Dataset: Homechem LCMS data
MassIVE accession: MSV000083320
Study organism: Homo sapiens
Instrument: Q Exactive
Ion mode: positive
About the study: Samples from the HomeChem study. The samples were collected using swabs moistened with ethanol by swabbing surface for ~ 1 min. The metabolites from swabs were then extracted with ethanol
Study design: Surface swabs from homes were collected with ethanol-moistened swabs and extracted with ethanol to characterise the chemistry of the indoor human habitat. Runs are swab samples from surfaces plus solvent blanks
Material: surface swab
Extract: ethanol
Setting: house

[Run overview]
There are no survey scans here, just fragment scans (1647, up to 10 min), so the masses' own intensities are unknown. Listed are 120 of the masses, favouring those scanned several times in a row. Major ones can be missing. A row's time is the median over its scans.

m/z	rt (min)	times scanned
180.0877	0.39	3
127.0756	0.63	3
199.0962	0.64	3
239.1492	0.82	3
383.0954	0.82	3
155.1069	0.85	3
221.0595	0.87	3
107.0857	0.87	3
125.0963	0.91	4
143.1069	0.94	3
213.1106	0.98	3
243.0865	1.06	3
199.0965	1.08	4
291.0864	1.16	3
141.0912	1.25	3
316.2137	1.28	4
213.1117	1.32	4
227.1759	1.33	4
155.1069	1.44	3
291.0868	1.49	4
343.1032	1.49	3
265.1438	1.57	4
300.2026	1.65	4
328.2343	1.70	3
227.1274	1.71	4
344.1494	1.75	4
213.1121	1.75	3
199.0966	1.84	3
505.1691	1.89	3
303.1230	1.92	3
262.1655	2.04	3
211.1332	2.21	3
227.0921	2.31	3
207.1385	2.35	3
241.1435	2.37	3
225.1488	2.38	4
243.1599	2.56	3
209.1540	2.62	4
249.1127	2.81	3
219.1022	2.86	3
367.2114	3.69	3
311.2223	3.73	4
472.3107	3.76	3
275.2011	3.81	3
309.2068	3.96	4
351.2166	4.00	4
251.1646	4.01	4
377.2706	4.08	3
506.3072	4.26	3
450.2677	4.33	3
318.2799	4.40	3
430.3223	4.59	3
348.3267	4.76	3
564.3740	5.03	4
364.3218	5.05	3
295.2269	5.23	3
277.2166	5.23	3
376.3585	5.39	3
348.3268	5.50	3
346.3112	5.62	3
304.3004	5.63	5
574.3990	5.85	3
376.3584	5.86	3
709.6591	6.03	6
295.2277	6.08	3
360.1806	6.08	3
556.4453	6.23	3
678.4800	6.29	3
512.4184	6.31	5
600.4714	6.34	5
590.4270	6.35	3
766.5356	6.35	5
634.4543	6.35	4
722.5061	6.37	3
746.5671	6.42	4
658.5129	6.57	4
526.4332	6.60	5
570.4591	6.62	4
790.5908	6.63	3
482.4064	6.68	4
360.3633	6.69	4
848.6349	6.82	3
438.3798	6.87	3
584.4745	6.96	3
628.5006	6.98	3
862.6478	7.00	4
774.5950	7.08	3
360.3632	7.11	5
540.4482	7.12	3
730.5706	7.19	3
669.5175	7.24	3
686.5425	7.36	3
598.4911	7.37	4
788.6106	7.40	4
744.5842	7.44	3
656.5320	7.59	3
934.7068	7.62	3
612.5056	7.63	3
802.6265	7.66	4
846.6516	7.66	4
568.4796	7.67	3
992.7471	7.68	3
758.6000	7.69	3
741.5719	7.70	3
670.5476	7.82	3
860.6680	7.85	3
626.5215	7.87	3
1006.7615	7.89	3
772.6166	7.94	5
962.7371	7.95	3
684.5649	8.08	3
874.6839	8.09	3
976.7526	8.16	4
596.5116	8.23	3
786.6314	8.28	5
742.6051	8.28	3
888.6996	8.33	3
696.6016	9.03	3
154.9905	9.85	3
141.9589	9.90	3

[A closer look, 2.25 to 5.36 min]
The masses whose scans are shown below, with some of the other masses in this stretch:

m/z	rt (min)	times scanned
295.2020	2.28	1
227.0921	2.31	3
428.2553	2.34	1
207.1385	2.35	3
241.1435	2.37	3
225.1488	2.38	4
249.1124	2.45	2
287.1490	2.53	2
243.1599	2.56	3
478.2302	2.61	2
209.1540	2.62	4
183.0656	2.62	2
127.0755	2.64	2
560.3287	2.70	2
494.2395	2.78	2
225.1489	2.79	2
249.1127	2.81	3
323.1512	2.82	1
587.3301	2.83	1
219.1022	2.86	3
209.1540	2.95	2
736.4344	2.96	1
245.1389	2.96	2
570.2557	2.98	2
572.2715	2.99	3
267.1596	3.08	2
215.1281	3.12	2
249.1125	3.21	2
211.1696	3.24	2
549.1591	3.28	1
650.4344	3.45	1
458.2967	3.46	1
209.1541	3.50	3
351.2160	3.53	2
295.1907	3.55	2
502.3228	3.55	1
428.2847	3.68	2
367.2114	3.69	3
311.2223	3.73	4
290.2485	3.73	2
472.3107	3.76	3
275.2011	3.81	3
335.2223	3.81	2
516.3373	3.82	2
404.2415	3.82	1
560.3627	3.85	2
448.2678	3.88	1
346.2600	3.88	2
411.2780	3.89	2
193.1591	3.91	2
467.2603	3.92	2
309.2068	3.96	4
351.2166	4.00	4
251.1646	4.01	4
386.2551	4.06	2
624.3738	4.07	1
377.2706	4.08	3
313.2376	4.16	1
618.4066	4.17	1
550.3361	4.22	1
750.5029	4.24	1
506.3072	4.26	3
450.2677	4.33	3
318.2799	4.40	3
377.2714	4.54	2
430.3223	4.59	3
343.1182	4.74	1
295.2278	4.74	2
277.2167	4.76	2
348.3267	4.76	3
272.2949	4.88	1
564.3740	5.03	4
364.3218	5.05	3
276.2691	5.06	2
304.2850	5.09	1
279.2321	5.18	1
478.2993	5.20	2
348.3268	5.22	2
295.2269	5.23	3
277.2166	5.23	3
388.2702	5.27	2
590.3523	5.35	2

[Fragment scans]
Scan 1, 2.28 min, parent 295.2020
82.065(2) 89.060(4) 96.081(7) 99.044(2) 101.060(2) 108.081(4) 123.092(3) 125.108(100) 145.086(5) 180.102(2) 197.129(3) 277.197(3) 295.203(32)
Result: Best ion formula, uncertain: C16H27N2O3+.
Peaks:
- 96.081 = C6H10N+ (loss of C10H17NO3)
- 125.108 = C7H13N2+ (loss of C9H14O3)
- 145.086 = C7H13O3+ (loss of C9H14N2)
- 295.203 = C16H27N2O3+ (precursor)

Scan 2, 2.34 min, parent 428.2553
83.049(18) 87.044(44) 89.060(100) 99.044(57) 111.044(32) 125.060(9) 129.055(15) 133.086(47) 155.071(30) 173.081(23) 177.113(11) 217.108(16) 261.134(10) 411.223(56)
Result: Low-mass fragments fit 173.081 C8H13O4+, 155.071 C8H11O3+, 133.086 C6H13O3+, 129.055 C6H9O3+, 125.060 C7H9O2+, 111.044 C6H7O2+, 99.044 C5H7O2+, 89.060 C4H9O2+, 87.044 C4H7O2+, 83.049 C5H7O+. Possible markers: 133.086 (polyethylene glycol unit), 89.060 (polyethylene glycol unit).

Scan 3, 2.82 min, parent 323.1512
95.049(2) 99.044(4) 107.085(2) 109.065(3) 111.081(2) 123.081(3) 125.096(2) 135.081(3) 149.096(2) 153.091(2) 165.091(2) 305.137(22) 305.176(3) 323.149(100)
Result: Low-mass fragments fit 149.096 C10H13O+, 135.081 C9H11O+, 125.096 C8H13O+, 123.081 C8H11O+, 111.081 C7H11O+, 109.065 C7H9O+, 107.085 C8H11+, 99.044 C5H7O2+, 95.049 C6H7O+.

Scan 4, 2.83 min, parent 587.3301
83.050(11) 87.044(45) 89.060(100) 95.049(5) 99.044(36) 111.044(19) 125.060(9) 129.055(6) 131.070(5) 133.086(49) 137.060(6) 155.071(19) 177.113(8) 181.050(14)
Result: The ion is C26H51O14+.
Peaks:
- 83.050 = C5H7O+
- 87.044 = C4H7O2+
- 89.060 = C4H9O2+
- 95.049 = C6H7O+
- 99.044 = C5H7O2+
- 111.044 = C6H7O2+
- 125.060 = C7H9O2+
- 129.055 = C6H9O3+
- 131.070 = C6H11O3+
- 133.086 = C6H13O3+
- 137.060 = C8H9O2+
- 155.071 = C8H11O3+
- 177.113 = C8H17O4+
- 181.050 = C9H9O4+

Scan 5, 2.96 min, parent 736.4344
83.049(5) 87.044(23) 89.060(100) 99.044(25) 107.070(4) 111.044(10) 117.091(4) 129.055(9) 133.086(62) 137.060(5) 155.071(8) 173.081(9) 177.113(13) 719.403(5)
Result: C32H66NO17+; most likely C32H62O17 as [M+NH4]+. No structure assigned.
Chance of each structure for C32H62O17 [M+NH4]+:
- OCCOCCOCCOCCOCCOCCOCCOC1COC2C(OCCOCCOCCOCCOCCOCCO)COC12 (in silico), p=0.12
- none of these, p=0.88
Peaks:
- 83.049 = C5H7O+
- 87.044 = C4H7O2+
- 89.060 = C4H9O2+
- 99.044 = C5H7O2+
- 107.070 = C4H11O3+
- 111.044 = C6H7O2+
- 117.091 = C6H13O2+
- 129.055 = C6H9O3+
- 133.086 = C6H13O3+
- 137.060 = C8H9O2+
- 155.071 = C8H11O3+
- 173.081 = C8H13O4+
- 177.113 = C8H17O4+

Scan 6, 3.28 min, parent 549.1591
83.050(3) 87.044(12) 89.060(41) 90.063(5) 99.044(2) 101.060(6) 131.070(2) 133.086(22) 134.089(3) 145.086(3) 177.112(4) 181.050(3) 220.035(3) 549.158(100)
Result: C24H30NaO13+; most likely C24H30O13 as [M+Na]+. No structure assigned. Likely class: Tannins.
Chance of each structure for C24H30O13 [M+Na]+:
- COc1cc(C(=O)OCC2OC(Oc3c(OC)cc(CO)cc3OC)C(O)C(O)C2O)cc(OC)c1O (in silico), p=0.17
- COc1cc(C(=O)OCC2OC(Oc3cc(OC)c(OC)c(OC)c3)C(O)C(O)C2O)cc(OC)c1O, p=0.05
- none of these, p=0.78
Peaks:
- 83.050 = C5H7O+
- 87.044 = C4H7O2+
- 89.060 = C4H9O2+
- 99.044 = C5H7O2+
- 101.060 = C5H9O2+
- 131.070 = C6H11O3+
- 133.086 = C6H13O3+
- 145.086 = C7H13O3+
- 177.112 = C8H17O4+
- 181.050 = C9H9O4+
- 549.158 = C24H30NaO13+ (precursor)

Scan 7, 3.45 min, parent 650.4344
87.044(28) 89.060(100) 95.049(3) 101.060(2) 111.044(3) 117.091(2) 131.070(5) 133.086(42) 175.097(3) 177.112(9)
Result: C29H64NO14+; most likely C29H60O14 as [M+NH4]+. No structure assigned. Likely class: Organooxygen compounds.
Peaks:
- 87.044 = C4H7O2+
- 89.060 = C4H9O2+
- 131.070 = C6H11O3+
- 133.086 = C6H13O3+
- 177.112 = C8H17O4+

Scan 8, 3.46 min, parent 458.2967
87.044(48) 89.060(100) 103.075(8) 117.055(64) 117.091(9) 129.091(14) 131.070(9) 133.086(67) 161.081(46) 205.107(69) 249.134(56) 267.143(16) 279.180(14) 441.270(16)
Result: C20H44NO10+; most likely C20H40O10 as [M+NH4]+. No structure assigned.
Peaks:
- 87.044 = C4H7O2+
- 89.060 = C4H9O2+
- 103.075 = C5H11O2+
- 117.055 = C5H9O3+
- 117.091 = C6H13O2+
- 129.091 = C7H13O2+
- 131.070 = C6H11O3+
- 133.086 = C6H13O3+
- 161.081 = C7H13O4+
- 205.107 = C9H17O5+
- 249.134 = C11H21O6+
- 441.270 = C20H41O10+ (loss of NH3)

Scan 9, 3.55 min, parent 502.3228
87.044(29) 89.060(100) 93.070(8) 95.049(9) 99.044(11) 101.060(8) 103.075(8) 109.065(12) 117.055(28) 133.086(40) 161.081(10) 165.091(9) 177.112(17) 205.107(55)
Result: C22H48NO11+; most likely C22H44O11 as [M+NH4]+. No structure assigned.
Chance of each structure for C22H44O11 [M+NH4]+:
- CC(C)OCCOCCOCCOCCOCCOCCOCCOCCOCCC(=O)O, p=0.07
- COC(=O)COCCOCCOCCOCCOCCOCCOCCOCCOC(C)C, p=0.05
- CCCOCCOCCOCCOCCOCCOCCOCCOCCOCCC(=O)O, p=0.04
- none of these, p=0.84
Peaks:
- 87.044 = C4H7O2+
- 89.060 = C4H9O2+
- 93.070 = C7H9+
- 95.049 = C6H7O+
- 99.044 = C5H7O2+
- 101.060 = C5H9O2+
- 103.075 = C5H11O2+
- 109.065 = C7H9O+
- 117.055 = C5H9O3+
- 133.086 = C6H13O3+
- 161.081 = C7H13O4+
- 165.091 = C10H13O2+
- 177.112 = C8H17O4+
- 205.107 = C9H17O5+

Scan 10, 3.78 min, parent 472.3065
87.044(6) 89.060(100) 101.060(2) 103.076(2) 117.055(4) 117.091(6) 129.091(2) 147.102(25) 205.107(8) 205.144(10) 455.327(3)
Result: Best ion formula, uncertain: C28H42NO5+.
Peaks:
- 87.044 = C4H7O2+
- 117.091 = C6H13O2+
- 147.102 = C7H15O3+
- 205.107 = C9H17O5+
- 205.144 = C10H21O4+

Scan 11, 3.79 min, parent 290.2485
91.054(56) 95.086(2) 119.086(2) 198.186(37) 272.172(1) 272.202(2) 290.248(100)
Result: C19H32NO+; most likely C19H32NO as [M]+. No structure assigned.
Chance of each structure for C19H32NO [M]+:
- CC(=O)CCCCCCCC[N+](C)(C)Cc1ccccc1 (in silico), p=0.20
- none of these, p=0.80
Peaks:
- 91.054 = C7H7+ (loss of C12H25NO)
- 119.086 = C9H11+ (loss of C10H21NO)
- 198.186 = C12H24NO+ (loss of C7H8)
- 290.248 = C19H32NO+ (precursor)

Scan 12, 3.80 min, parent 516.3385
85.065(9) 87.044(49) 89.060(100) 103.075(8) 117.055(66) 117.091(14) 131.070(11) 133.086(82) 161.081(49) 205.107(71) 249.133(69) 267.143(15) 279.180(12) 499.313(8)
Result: C23H50NO11+; most likely C23H46O11 as [M+NH4]+. No structure assigned. Likely class: Carboxylic acids and derivatives.
Chance of each structure for C23H46O11 [M+NH4]+:
- CC(C)(C)OC(=O)CCOCCOCCOCCOCCOCCOCCOCCOCCO, p=0.24
- C=CCOCCOCCOCCOCCOCCOCCOCCOCCOCCOCCO, p=0.04
- none of these, p=0.72
Peaks:
- 85.065 = C5H9O+
- 87.044 = C4H7O2+
- 89.060 = C4H9O2+
- 103.075 = C5H11O2+
- 117.055 = C5H9O3+
- 117.091 = C6H13O2+
- 131.070 = C6H11O3+
- 133.086 = C6H13O3+
- 161.081 = C7H13O4+
- 205.107 = C9H17O5+
- 249.133 = C11H21O6+
- 267.143 = C11H23O7+
- 279.180 = C13H27O6+
- 499.313 = C23H47O11+ (loss of NH3)

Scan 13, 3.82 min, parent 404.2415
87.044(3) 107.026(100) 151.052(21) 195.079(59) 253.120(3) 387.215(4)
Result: Ranked ion formulas (unconfirmed): C16H39NO8P+ 0.19.

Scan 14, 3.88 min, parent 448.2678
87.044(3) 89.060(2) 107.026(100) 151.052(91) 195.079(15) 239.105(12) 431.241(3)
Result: Ranked ion formulas (unconfirmed): C18H43NO9P+ 0.15.

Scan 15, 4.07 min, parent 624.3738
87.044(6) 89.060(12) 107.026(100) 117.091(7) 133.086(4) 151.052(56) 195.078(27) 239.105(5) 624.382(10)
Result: Low-mass fragments fit 117.091 C6H13O2+, 89.060 C4H9O2+, 87.044 C4H7O2+.

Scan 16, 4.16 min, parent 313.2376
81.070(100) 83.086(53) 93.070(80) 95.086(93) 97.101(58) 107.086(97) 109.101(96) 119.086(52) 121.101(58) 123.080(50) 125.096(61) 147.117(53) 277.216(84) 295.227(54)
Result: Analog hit: FA 18:3;O | [M+H]+ | delta +18.0106 | +H2O. 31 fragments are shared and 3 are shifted. That gives C18H33O4+. The scaffold is a hypothesis.
Peaks:
- 81.070 = C6H9+
- 83.086 = C6H11+
- 93.070 = C7H9+
- 95.086 = C7H11+
- 97.101 = C7H13+
- 107.086 = C8H11+
- 109.101 = C8H13+
- 119.086 = C9H11+
- 121.101 = C9H13+ (loss of C9H20O4)
- 123.080 = C8H11O+ (loss of C10H22O3)
- 125.096 = C8H13O+ (loss of C10H20O3)
- 147.117 = C11H15+
- 277.216 = C18H29O2+ (loss of 2 H2O)
- 295.227 = C18H31O3+ (loss of H2O)

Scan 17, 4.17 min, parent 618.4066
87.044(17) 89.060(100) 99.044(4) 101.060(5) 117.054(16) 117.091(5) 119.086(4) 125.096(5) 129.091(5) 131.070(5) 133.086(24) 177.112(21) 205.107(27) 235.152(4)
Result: C28H60NO13+; most likely C28H56O13 as [M+NH4]+. No structure assigned. Likely class: Carboxylic acids and derivatives.
Chance of each structure for C28H56O13 [M+NH4]+:
- COCCOCCOCCOCCOCCOCCOCCOCCOCCOCCOCCC(=O)OC(C)(C)C, p=0.07
- CCOC(=O)CCOCCOCCOCCOCCOCCOCCOCCOCCOCCOCCOC(C)C, p=0.03
- none of these, p=0.90
Peaks:
- 87.044 = C4H7O2+
- 89.060 = C4H9O2+
- 101.060 = C5H9O2+
- 117.054 = C5H9O3+
- 117.091 = C6H13O2+
- 125.096 = C8H13O+
- 129.091 = C7H13O2+
- 131.070 = C6H11O3+
- 133.086 = C6H13O3+
- 177.112 = C8H17O4+
- 205.107 = C9H17O5+

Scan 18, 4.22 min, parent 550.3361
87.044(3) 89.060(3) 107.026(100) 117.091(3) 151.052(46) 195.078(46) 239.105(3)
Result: Ranked ion formulas (unconfirmed): C23H53NO11P+ 0.13.

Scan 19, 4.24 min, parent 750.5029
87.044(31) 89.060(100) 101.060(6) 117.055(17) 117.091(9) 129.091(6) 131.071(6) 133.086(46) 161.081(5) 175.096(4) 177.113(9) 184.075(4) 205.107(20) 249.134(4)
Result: Low-mass fragments fit 161.081 C7H13O4+, 133.086 C6H13O3+, 131.071 C6H11O3+, 129.091 C7H13O2+, 117.091 C6H13O2+, 117.055 C5H9O3+, 101.060 C5H9O2+, 89.060 C4H9O2+, 87.044 C4H7O2+. Possible markers: 133.086 (polyethylene glycol unit), 89.060 (polyethylene glycol unit).

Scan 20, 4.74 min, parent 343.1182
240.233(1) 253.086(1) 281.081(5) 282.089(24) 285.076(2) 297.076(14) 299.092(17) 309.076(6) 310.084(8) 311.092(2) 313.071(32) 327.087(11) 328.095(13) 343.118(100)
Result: [M+H]+ of C19H18O6: Scutellarein tetramethyl ether, COc1ccc(-c2cc(=O)c3c(OC)c(OC)c(OC)cc3o2)cc1, or an isomer much like it. Likely class: Flavonoids.
Chance of each structure for C19H18O6 [M+H]+:
- Scutellarein tetramethyl ether, COc1ccc(-c2cc(=O)c3c(OC)c(OC)c(OC)cc3o2)cc1, p=0.39
- 2-(4-hydroxy-3-methylphenyl)-5,6,7-trimethoxychromen-4-one, COc1cc2oc(-c3ccc(O)c(C)c3)cc(=O)c2c(OC)c1OC, p=0.03
- none of these, p=0.58
Peaks:
- 253.086 = C16H13O3+ (loss of C3H6O3)
- 281.081 = C17H13O4+ (loss of C2H6O2)
- 282.089 = C17H14O4+•
- 285.076 = C16H13O5+ (loss of C3H6O)
- 297.076 = C17H13O5+ (loss of C2H6O)
- 299.092 = C17H15O5+ (loss of C2H4O)
- 309.076 = C18H13O5+
- 310.084 = C18H14O5+•
- 311.092 = C18H15O5+ (loss of CH4O)
- 313.071 = C17H13O6+ (loss of C2H6)
- 327.087 = C18H15O6+ (loss of CH4)
- 328.095 = C18H16O6+•
- 343.118 = C19H19O6+ (precursor)

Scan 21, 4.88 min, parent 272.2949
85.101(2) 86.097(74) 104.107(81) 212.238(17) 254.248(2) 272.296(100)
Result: The ion is C17H38NO+.
Peaks:
- 86.097 = C5H12N+ (loss of C12H26O)
- 104.107 = C5H14NO+ (loss of C12H24)
- 212.238 = C14H30N+ (loss of C3H8O)
- 272.296 = C17H38NO+ (precursor)

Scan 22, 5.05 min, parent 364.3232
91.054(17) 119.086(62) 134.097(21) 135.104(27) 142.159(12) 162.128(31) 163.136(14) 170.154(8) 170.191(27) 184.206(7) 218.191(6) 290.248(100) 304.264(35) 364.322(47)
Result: The ion is C23H42NO2+.
Peaks:
- 91.054 = C7H7+
- 119.086 = C9H11+
- 134.097 = C9H12N+
- 135.104 = C9H13N+•
- 142.159 = C9H20N+
- 162.128 = C11H16N+
- 163.136 = C11H17N+•
- 170.154 = C10H20NO+ (loss of C13H22O)
- 170.191 = C11H24N+ (loss of C12H18O2)
- 184.206 = C12H26N+ (loss of C11H16O2)
- 218.191 = C15H24N+ (loss of C8H18O2)
- 290.248 = C19H32NO+ (loss of C4H10O)
- 304.264 = C20H34NO+ (loss of C3H8O)
- 364.322 = C23H42NO2+ (precursor)

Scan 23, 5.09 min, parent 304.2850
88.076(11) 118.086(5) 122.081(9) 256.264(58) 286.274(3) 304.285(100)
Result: The ion is C17H38NO3+. Likely class: Organonitrogen compounds.
Peaks:
- 88.076 = C4H10NO+
- 118.086 = C5H12NO2+ (loss of C12H26O)
- 122.081 = C4H12NO3+ (loss of C13H26)
- 256.264 = C16H34NO+ (loss of CH4O2)
- 286.274 = C17H36NO2+ (loss of H2O)
- 304.285 = C17H38NO3+ (precursor)

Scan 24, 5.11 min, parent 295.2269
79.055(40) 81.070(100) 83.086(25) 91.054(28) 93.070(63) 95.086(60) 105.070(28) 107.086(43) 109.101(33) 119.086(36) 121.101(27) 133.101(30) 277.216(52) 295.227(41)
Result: The ion is C18H31O3+.
Peaks:
- 79.055 = C6H7+
- 81.070 = C6H9+
- 83.086 = C6H11+
- 91.054 = C7H7+
- 93.070 = C7H9+
- 95.086 = C7H11+
- 105.070 = C8H9+ (loss of C10H22O3)
- 107.086 = C8H11+ (loss of C10H20O3)
- 109.101 = C8H13+ (loss of C10H18O3)
- 119.086 = C9H11+ (loss of C9H20O3)
- 121.101 = C9H13+ (loss of C9H18O3)
- 133.101 = C10H13+ (loss of C8H18O3)
- 277.216 = C18H29O2+ (loss of H2O)
- 295.227 = C18H31O3+ (precursor)

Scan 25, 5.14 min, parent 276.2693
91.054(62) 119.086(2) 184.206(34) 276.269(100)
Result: The ion is C19H34N+. Likely class: Benzene and substituted derivatives.
Peaks:
- 91.054 = C7H7+ (loss of C12H27N)
- 184.206 = C12H26N+ (loss of C7H8)
- 276.269 = C19H34N+ (precursor)

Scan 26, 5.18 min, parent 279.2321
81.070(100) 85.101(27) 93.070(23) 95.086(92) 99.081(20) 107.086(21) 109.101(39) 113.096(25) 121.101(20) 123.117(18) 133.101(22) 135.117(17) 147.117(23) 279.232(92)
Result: The ion is C18H31O2+. Likely class: Fatty Acyls.
Peaks:
- 81.070 = C6H9+ (loss of C12H22O2)
- 85.101 = C6H13+ (loss of C12H18O2)
- 93.070 = C7H9+ (loss of C11H22O2)
- 95.086 = C7H11+ (loss of C11H20O2)
- 99.081 = C6H11O+ (loss of C12H20O)
- 107.086 = C8H11+ (loss of C10H20O2)
- 109.101 = C8H13+ (loss of C10H18O2)
- 113.096 = C7H13O+ (loss of C11H18O)
- 121.101 = C9H13+ (loss of C9H18O2)
- 123.117 = C9H15+ (loss of C9H16O2)
- 133.101 = C10H13+ (loss of C8H18O2)
- 135.117 = C10H15+ (loss of C8H16O2)
- 147.117 = C11H15+ (loss of C7H16O2)
- 279.232 = C18H31O2+ (precursor)

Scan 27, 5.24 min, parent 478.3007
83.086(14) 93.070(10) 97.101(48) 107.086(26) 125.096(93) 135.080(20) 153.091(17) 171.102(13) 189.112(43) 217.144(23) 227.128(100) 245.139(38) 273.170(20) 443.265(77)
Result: C23H44NO9+; most likely C23H40O9 as [M+NH4]+. No structure assigned. Likely class: Glycerolipids.
Chance of each structure for C23H40O9 [M+NH4]+:
- CCOC(=O)CCCCCCCC(=O)OCC(O)COC(=O)CCCCCCCC(=O)O (in silico), p=0.08
- CCOC(=O)CCCCCCCC(=O)OCC(CO)OC(=O)CCCCCCCC(=O)O (in silico), p=0.06
- CCOC(=O)CCCCCCCC(=O)OC(CO)COC(=O)CCCCCCCC(=O)O (in silico), p=0.03
- none of these, p=0.83
Peaks:
- 83.086 = C6H11+
- 93.070 = C7H9+
- 97.101 = C7H13+
- 107.086 = C8H11+
- 125.096 = C8H13O+
- 135.080 = C9H11O+
- 153.091 = C9H13O2+
- 171.102 = C9H15O3+
- 189.112 = C9H17O4+
- 217.144 = C11H21O4+
- 227.128 = C12H19O4+
- 245.139 = C12H21O5+
- 273.170 = C14H25O5+
- 443.265 = C23H39O8+ (loss of H2O + NH3)

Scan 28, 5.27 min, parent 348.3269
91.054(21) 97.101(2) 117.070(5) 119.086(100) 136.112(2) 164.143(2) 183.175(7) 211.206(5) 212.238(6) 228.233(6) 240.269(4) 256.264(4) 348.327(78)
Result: Best ion formula, uncertain: C23H42NO+.
Peaks:
- 91.054 = C7H7+
- 117.070 = C9H9+
- 119.086 = C9H11+
- 183.175 = C12H23O+ (loss of C11H19N)
- 211.206 = C14H27O+ (loss of C9H15N)
- 212.238 = C14H30N+ (loss of C9H12O)
- 228.233 = C14H30NO+ (loss of C9H12)
- 240.269 = C16H34N+ (loss of C7H8O)
- 256.264 = C16H34NO+ (loss of C7H8)
- 348.327 = C23H42NO+ (precursor)

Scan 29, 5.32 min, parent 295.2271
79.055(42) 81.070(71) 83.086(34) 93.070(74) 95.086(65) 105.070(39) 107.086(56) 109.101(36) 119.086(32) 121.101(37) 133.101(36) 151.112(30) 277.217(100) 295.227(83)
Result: The ion is C18H31O3+.
Peaks:
- 79.055 = C6H7+
- 81.070 = C6H9+
- 83.086 = C6H11+
- 93.070 = C7H9+
- 95.086 = C7H11+
- 105.070 = C8H9+ (loss of C10H22O3)
- 107.086 = C8H11+ (loss of C10H20O3)
- 109.101 = C8H13+ (loss of C10H18O3)
- 119.086 = C9H11+ (loss of C9H20O3)
- 121.101 = C9H13+ (loss of C9H18O3)
- 133.101 = C10H13+ (loss of C8H18O3)
- 151.112 = C10H15O+ (loss of C8H16O2)
- 277.217 = C18H29O2+ (loss of H2O)
- 295.227 = C18H31O3+ (precursor)

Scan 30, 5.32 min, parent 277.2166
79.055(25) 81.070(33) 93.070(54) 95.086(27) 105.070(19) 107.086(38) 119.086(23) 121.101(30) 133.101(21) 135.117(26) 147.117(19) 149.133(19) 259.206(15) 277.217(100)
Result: The ion is C18H29O2+.
Peaks:
- 79.055 = C6H7+ (loss of C12H22O2)
- 81.070 = C6H9+ (loss of C12H20O2)
- 93.070 = C7H9+ (loss of C11H20O2)
- 95.086 = C7H11+ (loss of C11H18O2)
- 105.070 = C8H9+ (loss of C10H20O2)
- 107.086 = C8H11+ (loss of C10H18O2)
- 119.086 = C9H11+ (loss of C9H18O2)
- 121.101 = C9H13+ (loss of C9H16O2)
- 133.101 = C10H13+ (loss of C8H16O2)
- 135.117 = C10H15+ (loss of C8H14O2)
- 147.117 = C11H15+ (loss of C7H14O2)
- 149.133 = C11H17+ (loss of C7H12O2)
- 259.206 = C18H27O+ (loss of H2O)
- 277.217 = C18H29O2+ (precursor)

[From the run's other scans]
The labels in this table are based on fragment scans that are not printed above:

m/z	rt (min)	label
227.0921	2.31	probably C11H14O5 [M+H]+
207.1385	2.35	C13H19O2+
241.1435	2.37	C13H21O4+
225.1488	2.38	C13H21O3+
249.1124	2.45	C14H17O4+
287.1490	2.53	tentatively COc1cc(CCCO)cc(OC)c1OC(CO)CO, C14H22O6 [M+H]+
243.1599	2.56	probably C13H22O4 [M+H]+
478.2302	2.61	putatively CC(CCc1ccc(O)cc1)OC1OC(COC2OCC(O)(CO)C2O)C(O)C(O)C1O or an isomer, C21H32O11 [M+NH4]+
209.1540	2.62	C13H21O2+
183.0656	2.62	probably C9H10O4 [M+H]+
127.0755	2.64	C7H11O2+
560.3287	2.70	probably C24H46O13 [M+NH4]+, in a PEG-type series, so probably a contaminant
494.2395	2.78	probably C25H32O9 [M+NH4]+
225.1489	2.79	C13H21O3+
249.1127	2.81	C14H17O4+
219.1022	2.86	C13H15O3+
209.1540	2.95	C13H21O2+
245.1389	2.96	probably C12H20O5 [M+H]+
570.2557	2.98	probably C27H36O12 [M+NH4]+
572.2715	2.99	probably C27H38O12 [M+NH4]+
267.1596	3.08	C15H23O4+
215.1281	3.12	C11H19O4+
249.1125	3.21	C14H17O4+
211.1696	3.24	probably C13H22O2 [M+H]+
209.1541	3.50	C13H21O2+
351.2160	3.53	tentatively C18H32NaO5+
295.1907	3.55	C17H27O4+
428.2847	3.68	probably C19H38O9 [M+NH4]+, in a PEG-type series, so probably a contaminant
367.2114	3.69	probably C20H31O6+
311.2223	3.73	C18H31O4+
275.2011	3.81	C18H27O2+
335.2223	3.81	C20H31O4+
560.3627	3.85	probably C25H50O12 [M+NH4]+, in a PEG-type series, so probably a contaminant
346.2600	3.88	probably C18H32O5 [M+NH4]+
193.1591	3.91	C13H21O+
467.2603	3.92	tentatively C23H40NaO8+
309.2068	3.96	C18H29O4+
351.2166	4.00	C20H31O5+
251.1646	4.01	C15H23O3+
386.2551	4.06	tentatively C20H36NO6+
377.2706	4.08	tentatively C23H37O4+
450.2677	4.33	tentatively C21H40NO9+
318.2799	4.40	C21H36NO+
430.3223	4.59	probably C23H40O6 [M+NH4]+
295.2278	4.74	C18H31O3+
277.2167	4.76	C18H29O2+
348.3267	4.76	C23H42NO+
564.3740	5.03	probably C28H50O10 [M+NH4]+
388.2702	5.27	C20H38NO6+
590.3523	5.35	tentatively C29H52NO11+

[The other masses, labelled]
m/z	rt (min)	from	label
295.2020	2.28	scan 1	tentatively C16H27N2O3+
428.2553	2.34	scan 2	no label
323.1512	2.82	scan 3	no label
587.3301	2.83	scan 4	C26H51O14+
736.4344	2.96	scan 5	probably C32H62O17 [M+NH4]+, in a PEG-type series, so probably a contaminant
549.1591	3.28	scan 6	probably C24H30O13 [M+Na]+
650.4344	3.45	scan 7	probably C29H60O14 [M+NH4]+, in a PEG-type series, so probably a contaminant
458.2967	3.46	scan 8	probably C20H40O10 [M+NH4]+
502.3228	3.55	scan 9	probably C22H44O11 [M+NH4]+
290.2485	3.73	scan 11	probably C19H32NO [M]+
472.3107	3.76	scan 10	tentatively C28H42NO5+, in a PEG-type series, so probably a contaminant
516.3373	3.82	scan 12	probably C23H46O11 [M+NH4]+, in a PEG-type series, so probably a contaminant
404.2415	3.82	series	probably a PEG-type polymer or detergent, in a series with steps of C2H4O
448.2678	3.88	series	probably a PEG-type polymer or detergent, in a series with steps of C2H4O
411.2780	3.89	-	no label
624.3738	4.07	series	probably a PEG-type polymer or detergent, in a series with steps of C2H4O
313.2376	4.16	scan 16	C18H33O4+
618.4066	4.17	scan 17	probably C28H56O13 [M+NH4]+
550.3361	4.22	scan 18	no label
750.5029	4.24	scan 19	no label
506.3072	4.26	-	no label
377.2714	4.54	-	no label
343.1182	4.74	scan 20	Scutellarein tetramethyl ether or an isomer, C19H18O6 [M+H]+
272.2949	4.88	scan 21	C17H38NO+
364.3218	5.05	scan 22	C23H42NO2+
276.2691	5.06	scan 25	C19H34N+
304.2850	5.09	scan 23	C17H38NO3+
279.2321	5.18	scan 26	C18H31O2+
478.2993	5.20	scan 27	probably C23H40O9 [M+NH4]+
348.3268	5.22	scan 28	tentatively C23H42NO+
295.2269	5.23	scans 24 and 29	C18H31O3+
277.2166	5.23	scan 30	C18H29O2+